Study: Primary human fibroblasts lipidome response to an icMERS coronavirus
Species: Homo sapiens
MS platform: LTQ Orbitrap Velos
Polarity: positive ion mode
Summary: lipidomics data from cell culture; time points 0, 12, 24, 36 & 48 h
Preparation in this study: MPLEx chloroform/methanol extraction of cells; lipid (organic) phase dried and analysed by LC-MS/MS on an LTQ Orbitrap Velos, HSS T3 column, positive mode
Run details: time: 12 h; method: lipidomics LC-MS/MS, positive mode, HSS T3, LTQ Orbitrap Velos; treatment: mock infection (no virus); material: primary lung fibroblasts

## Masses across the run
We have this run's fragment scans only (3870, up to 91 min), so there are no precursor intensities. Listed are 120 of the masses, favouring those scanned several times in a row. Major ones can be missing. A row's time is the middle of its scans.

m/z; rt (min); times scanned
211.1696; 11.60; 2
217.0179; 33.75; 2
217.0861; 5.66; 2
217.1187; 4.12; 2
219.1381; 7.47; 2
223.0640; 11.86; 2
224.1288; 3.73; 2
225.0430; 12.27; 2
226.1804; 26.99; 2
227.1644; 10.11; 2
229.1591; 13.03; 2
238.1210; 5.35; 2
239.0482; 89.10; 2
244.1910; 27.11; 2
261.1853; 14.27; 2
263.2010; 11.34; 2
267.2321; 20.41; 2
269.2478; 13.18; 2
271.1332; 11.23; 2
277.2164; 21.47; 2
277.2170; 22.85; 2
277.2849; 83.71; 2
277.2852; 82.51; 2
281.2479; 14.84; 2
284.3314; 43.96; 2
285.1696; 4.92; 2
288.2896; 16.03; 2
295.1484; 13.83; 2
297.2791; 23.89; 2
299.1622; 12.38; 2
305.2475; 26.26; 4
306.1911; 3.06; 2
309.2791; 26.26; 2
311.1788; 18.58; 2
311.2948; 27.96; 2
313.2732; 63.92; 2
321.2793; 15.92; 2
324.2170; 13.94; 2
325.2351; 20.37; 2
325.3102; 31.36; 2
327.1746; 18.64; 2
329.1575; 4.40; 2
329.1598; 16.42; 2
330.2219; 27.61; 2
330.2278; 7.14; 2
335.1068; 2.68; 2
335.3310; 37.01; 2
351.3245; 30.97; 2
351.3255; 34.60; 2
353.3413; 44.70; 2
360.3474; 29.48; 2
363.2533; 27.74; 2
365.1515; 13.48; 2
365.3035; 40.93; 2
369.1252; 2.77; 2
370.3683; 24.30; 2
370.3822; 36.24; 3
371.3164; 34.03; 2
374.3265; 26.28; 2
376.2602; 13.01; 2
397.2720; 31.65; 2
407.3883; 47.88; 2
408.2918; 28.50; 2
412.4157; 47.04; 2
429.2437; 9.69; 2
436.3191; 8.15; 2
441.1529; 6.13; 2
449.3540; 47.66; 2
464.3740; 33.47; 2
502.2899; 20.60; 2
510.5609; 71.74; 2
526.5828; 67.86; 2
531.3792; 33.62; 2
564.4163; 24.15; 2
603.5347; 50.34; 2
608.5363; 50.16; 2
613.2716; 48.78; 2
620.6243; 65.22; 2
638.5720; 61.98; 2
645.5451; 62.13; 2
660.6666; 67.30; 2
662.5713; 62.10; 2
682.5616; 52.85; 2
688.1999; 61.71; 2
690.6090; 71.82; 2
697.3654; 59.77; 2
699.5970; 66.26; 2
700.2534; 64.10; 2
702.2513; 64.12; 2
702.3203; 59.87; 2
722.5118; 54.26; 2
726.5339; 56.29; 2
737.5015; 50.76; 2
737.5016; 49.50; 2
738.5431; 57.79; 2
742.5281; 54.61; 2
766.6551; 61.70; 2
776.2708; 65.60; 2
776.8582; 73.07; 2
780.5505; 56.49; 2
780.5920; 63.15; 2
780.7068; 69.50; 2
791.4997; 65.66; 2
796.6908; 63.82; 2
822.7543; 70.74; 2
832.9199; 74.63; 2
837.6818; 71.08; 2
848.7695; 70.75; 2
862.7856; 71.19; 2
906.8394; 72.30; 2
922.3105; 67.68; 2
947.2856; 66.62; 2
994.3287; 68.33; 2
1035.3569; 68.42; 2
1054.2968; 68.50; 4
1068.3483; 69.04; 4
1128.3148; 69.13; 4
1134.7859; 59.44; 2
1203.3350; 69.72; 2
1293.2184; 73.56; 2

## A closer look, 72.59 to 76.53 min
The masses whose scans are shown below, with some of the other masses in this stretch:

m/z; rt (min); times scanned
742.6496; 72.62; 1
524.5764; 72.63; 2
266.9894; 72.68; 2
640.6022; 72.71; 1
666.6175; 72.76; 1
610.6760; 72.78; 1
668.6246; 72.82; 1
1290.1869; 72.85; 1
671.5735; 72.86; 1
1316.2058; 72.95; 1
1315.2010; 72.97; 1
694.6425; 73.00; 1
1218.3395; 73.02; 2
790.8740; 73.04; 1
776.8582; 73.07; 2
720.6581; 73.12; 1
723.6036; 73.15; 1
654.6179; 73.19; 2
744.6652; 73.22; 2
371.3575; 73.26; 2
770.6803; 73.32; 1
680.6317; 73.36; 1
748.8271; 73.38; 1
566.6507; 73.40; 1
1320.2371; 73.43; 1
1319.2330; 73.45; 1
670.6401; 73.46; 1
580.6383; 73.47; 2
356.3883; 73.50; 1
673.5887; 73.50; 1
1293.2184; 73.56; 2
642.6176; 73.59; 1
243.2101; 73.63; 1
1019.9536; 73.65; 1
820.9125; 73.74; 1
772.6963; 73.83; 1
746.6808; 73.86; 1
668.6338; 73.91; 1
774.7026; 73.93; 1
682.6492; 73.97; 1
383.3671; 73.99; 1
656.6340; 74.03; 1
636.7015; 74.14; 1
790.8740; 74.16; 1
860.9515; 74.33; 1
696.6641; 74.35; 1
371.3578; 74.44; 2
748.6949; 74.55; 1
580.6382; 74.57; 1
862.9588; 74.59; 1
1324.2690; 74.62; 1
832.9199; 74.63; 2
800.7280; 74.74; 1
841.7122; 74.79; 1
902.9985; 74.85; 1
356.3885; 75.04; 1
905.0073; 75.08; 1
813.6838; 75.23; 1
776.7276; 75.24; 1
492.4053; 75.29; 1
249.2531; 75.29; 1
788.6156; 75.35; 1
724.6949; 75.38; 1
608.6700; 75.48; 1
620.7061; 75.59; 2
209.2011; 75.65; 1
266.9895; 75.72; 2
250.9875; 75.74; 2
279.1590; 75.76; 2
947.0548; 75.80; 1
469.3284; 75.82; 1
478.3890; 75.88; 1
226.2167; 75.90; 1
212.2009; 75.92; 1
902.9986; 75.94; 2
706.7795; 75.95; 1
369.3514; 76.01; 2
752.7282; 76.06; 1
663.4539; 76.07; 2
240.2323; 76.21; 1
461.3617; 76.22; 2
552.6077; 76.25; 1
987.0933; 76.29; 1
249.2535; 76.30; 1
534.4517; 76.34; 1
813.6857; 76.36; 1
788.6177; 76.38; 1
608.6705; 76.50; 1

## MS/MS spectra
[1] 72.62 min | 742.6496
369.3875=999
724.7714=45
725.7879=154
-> Tentative composition C51H84NO2+. A better scan would help confirm this. Much of the strong signal is not assigned to this ion.

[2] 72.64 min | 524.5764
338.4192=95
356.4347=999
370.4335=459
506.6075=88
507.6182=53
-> Tentative composition C35H74NO+.

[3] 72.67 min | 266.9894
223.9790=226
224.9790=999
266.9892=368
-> Likely inorganic or metal-containing ion.

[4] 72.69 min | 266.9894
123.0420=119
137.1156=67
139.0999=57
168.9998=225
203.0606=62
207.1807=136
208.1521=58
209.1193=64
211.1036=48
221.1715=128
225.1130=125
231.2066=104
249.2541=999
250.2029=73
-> Likely inorganic or metal-containing ion. A better scan would help confirm this.

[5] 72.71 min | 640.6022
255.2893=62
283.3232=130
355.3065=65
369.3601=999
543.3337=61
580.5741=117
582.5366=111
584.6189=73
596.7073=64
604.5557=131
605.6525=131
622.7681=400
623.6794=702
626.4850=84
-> Tentative composition C43H78NO2+.
Peak assignments:
582.5366 = C40H70O2+•
604.5557 = C43H72O+•

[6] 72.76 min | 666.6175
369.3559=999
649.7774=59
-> Tentatively the lipid CE 18:2 (C45H76O2, [M+NH4]+). Much of the strong signal is not assigned to this ion.

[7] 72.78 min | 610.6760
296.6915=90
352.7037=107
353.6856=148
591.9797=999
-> Likely inorganic or metal-containing ion.

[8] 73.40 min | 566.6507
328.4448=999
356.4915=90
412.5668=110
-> Tentative composition C39H82N+. What was isolated is the M+2 isotope of that ion.

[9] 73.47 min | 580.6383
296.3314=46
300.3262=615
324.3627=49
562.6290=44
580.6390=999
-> Likely formula C39H81NO ([M+H]+, ion C39H82NO+). Likely class: Organonitrogen compounds.
Peak assignments:
296.3314 = C20H42N+
300.3262 = C19H42NO+
324.3627 = C22H46N+
562.6290 = C39H80N+ (loss of H2O)
580.6390 = precursor

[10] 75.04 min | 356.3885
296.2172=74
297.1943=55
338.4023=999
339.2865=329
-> Tentative composition C23H50NO+. A better scan would help confirm this. Much of the strong signal is not assigned to this ion.

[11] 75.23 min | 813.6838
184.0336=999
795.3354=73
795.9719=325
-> Tentative composition C47H94N2O6P+. A better scan would help confirm this. Much of the strong signal is not assigned to this ion.

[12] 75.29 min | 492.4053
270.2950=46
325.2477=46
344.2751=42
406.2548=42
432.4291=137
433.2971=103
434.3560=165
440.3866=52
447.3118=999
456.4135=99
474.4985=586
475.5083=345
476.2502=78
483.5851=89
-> Tentative composition C30H54NO4+. A better scan would help confirm this. Much of the strong signal is not assigned to this ion.

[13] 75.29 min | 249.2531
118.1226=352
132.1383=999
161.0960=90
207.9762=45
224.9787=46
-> Fragments with one fitting formula: 132.1383 C7H18NO+, 118.1226 C6H16NO+. Formula: undetermined. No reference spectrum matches.

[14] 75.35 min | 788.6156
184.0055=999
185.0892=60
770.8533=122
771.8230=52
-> Tentative composition C44H87NO8P+.

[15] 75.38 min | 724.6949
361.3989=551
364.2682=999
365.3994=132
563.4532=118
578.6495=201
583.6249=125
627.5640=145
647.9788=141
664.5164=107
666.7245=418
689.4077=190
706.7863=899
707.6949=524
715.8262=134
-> Tentative composition C49H90NO2+. A better scan would help confirm this. Much of the strong signal is not assigned to this ion.

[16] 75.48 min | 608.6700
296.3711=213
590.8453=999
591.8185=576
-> Likely inorganic or metal-containing ion. A better scan would help confirm this.

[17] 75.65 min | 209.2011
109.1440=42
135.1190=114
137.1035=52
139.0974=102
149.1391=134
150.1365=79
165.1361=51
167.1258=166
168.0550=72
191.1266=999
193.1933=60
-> The ion is C13H25N2+. A better scan would help confirm this. Much of the strong signal is not assigned to this ion.

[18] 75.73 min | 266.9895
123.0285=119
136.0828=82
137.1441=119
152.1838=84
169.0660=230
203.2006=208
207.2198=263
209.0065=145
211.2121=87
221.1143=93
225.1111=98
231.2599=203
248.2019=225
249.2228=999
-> Likely inorganic or metal-containing ion. A better scan would help confirm this.

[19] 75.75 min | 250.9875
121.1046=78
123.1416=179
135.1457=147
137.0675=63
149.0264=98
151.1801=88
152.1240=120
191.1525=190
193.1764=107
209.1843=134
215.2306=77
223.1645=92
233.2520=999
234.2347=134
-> Likely inorganic or metal-containing ion. A better scan would help confirm this.

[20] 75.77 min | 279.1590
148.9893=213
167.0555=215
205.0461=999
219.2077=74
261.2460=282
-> The ion is C16H23O4+. A better scan would help confirm this. Much of the strong signal is not assigned to this ion.

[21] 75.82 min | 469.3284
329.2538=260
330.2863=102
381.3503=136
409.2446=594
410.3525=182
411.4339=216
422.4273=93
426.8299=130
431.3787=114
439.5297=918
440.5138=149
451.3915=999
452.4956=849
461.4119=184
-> Tentative composition C28H46NaO4+. Another ion of the same compound would help confirm this.

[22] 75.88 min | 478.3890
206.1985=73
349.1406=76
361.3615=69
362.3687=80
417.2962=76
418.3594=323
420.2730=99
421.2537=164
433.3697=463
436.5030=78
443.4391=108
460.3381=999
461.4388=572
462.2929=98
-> Tentative composition C29H52NO4+. A better scan would help confirm this. Much of the strong signal is not assigned to this ion.

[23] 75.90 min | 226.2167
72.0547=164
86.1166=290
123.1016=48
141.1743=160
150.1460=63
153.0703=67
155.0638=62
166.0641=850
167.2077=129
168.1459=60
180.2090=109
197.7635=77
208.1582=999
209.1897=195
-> Tentative composition C14H28NO+. Much of the strong signal is not assigned to this ion.

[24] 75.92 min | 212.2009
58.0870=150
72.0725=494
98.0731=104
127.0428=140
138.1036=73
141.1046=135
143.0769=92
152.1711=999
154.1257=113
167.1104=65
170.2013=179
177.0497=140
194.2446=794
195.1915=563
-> Tentative composition C13H26NO+. Much of the strong signal is not assigned to this ion.

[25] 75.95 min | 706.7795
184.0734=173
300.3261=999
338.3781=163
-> Ranked ion formulas (unconfirmed): C48H100NO+ 0.80. If C48H100NO+: fragments: 338.3781 C23H48N+, 300.3261 C19H42NO+. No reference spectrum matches.

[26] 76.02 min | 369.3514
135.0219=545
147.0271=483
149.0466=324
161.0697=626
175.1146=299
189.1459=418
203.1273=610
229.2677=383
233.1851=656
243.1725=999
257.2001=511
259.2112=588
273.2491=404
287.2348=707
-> The ion is C27H45+. A better scan would help confirm this. Much of the strong signal is not assigned to this ion.

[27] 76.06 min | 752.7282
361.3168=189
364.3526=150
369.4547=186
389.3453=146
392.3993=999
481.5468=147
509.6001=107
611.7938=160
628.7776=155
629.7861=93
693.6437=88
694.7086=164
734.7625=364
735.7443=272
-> Tentatively the lipid CE 24:1 (C51H90O2, [M+NH4]+). Much of the strong signal is not assigned to this ion.

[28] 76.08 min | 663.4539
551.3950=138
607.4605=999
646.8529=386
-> [M+H]+ of C42H63O4P, probably Tris(2,4-di-tert-butylphenyl)phosphate, CC(C)(C)c1ccc(OP(=O)(Oc2ccc(C(C)(C)C)cc2C(C)(C)C)Oc2ccc(C(C)(C)C)cc2C(C)(C)C)c(C(C)(C)C)c1. A better scan would help confirm this.
Possible structures for C42H63O4P [M+H]+ (probability):
Tris(2,4-di-tert-butylphenyl)phosphate, CC(C)(C)c1ccc(OP(=O)(Oc2ccc(C(C)(C)C)cc2C(C)(C)C)Oc2ccc(C(C)(C)C)cc2C(C)(C)C)c(C(C)(C)C)c1 (74%)
tris(3,5-ditert-butylphenyl) phosphate, CC(C)(C)c1cc(OP(=O)(Oc2cc(C(C)(C)C)cc(C(C)(C)C)c2)Oc2cc(C(C)(C)C)cc(C(C)(C)C)c2)cc(C(C)(C)C)c1 (4%)
none of these (22%)

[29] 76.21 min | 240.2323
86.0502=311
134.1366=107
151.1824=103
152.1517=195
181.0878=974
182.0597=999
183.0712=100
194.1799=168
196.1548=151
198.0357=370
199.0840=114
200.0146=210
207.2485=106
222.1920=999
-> Tentative composition C15H30NO+. A better scan would help confirm this. Much of the strong signal is not assigned to this ion.

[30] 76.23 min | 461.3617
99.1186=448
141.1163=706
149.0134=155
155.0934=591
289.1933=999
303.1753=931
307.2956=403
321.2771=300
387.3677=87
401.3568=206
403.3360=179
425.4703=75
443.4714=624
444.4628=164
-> Tentative composition C29H49O4+. A better scan would help confirm this. Much of the strong signal is not assigned to this ion.

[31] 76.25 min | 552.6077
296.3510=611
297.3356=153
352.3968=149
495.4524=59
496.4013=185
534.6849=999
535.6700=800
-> Likely inorganic or metal-containing ion.

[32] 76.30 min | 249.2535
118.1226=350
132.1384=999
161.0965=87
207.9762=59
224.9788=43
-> Fragments with one fitting formula: 132.1384 C7H18NO+, 118.1226 C6H16NO+. Formula: undetermined. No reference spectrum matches.

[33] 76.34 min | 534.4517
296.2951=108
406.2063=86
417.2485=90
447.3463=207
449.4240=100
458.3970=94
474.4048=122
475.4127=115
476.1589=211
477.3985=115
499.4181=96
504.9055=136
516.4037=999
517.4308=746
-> Tentative composition C33H60NO4+.

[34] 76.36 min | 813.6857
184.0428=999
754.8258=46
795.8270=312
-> [M+H]+ of SM 42:2;O2, C47H93N2O6P. A better scan would help confirm this.

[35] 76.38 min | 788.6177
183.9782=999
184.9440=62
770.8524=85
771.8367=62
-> Tentative composition C44H87NO8P+. A better scan would help confirm this.

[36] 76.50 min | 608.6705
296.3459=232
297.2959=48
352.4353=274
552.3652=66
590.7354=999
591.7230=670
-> Likely inorganic or metal-containing ion.

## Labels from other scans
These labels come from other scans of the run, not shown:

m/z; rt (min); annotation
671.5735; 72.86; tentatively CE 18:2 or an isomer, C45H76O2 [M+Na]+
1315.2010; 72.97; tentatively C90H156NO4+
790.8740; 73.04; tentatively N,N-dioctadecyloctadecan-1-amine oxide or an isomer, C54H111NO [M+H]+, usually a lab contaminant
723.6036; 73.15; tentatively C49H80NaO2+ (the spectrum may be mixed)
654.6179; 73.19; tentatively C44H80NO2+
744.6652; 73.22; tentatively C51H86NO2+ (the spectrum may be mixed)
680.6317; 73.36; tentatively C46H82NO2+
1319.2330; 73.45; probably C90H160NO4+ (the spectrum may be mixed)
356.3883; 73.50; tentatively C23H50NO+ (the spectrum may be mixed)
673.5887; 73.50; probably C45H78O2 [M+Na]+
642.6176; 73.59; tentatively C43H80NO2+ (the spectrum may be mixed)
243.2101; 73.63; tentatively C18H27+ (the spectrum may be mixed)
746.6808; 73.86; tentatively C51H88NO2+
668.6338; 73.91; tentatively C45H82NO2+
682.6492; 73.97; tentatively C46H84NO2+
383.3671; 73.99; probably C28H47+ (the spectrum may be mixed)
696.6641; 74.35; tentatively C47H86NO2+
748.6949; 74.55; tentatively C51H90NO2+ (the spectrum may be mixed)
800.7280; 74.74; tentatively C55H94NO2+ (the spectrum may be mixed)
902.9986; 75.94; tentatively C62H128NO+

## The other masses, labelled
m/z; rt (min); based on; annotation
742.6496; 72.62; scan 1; tentatively C51H84NO2+ (the spectrum may be mixed)
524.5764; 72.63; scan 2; tentatively C35H74NO+
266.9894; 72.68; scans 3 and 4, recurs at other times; probably an inorganic or metal-containing ion (perhaps background, or a peak's tail)
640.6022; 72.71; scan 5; tentatively C43H78NO2+
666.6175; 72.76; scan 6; tentatively CE 18:2, C45H76O2 [M+NH4]+ (the spectrum may be mixed)
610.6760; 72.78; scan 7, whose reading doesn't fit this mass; unknown
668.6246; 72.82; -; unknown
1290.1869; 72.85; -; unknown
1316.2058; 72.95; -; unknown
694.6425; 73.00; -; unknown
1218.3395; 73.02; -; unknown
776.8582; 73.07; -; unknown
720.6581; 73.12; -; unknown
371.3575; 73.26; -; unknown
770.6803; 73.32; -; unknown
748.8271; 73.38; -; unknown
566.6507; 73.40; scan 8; perhaps an isotope peak of C39H82N+
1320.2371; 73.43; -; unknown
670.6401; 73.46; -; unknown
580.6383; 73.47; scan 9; probably C39H81NO [M+H]+
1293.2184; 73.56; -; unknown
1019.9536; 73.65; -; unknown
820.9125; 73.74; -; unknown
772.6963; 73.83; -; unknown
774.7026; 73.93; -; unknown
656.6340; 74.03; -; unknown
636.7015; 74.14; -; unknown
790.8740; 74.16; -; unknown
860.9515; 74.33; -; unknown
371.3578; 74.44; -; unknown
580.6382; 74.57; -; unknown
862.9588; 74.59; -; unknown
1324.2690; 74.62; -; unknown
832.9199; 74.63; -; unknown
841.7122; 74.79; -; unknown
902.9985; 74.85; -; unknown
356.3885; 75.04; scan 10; tentatively C23H50NO+ (the spectrum may be mixed)
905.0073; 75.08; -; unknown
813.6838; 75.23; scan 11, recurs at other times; tentatively C47H94N2O6P+ (the spectrum may be mixed) (perhaps background, or a peak's tail)
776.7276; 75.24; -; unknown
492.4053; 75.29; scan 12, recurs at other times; tentatively C30H54NO4+ (the spectrum may be mixed) (perhaps background, or a peak's tail)
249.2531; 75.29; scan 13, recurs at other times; unknown (perhaps background, or a peak's tail)
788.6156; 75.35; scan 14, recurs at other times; tentatively C44H87NO8P+ (perhaps background, or a peak's tail)
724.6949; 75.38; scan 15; tentatively C49H90NO2+ (the spectrum may be mixed)
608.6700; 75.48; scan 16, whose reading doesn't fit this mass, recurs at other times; unknown (perhaps background, or a peak's tail)
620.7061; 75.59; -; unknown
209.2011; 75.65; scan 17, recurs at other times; probably C13H25N2+ (the spectrum may be mixed) (perhaps background, or a peak's tail)
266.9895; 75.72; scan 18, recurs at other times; probably an inorganic or metal-containing ion (perhaps background, or a peak's tail)
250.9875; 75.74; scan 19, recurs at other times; probably an inorganic or metal-containing ion (perhaps background, or a peak's tail)
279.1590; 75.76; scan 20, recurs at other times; probably C16H23O4+ (the spectrum may be mixed) (perhaps background, or a peak's tail)
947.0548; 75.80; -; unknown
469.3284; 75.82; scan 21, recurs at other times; tentatively C28H46NaO4+ (perhaps background, or a peak's tail)
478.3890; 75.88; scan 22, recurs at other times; tentatively C29H52NO4+ (the spectrum may be mixed) (perhaps background, or a peak's tail)
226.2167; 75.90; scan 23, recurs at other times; tentatively C14H28NO+ (the spectrum may be mixed) (perhaps background, or a peak's tail)
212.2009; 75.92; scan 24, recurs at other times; tentatively C13H26NO+ (the spectrum may be mixed) (perhaps background, or a peak's tail)
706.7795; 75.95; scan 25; unknown
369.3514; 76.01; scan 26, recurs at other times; probably C27H45+ (the spectrum may be mixed) (perhaps background, or a peak's tail)
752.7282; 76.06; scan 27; tentatively CE 24:1, C51H90O2 [M+NH4]+ (the spectrum may be mixed)
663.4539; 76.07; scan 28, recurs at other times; likely Tris(2,4-di-tert-butylphenyl)phosphate, C42H63O4P [M+H]+, usually a lab contaminant (perhaps background, or a peak's tail)
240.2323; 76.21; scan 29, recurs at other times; tentatively C15H30NO+ (the spectrum may be mixed) (perhaps background, or a peak's tail)
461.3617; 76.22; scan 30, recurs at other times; tentatively C29H49O4+ (the spectrum may be mixed) (perhaps background, or a peak's tail)
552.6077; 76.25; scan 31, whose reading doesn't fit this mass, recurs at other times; unknown (perhaps background, or a peak's tail)
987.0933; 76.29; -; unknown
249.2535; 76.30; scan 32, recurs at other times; unknown (perhaps background, or a peak's tail)
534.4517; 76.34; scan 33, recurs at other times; tentatively C33H60NO4+ (perhaps background, or a peak's tail)
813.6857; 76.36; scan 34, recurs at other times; likely SM 42:2;O2, C47H93N2O6P [M+H]+ (perhaps background, or a peak's tail)
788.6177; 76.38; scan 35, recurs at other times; tentatively C44H87NO8P+ (perhaps background, or a peak's tail)
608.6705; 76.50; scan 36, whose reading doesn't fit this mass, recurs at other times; unknown (perhaps background, or a peak's tail)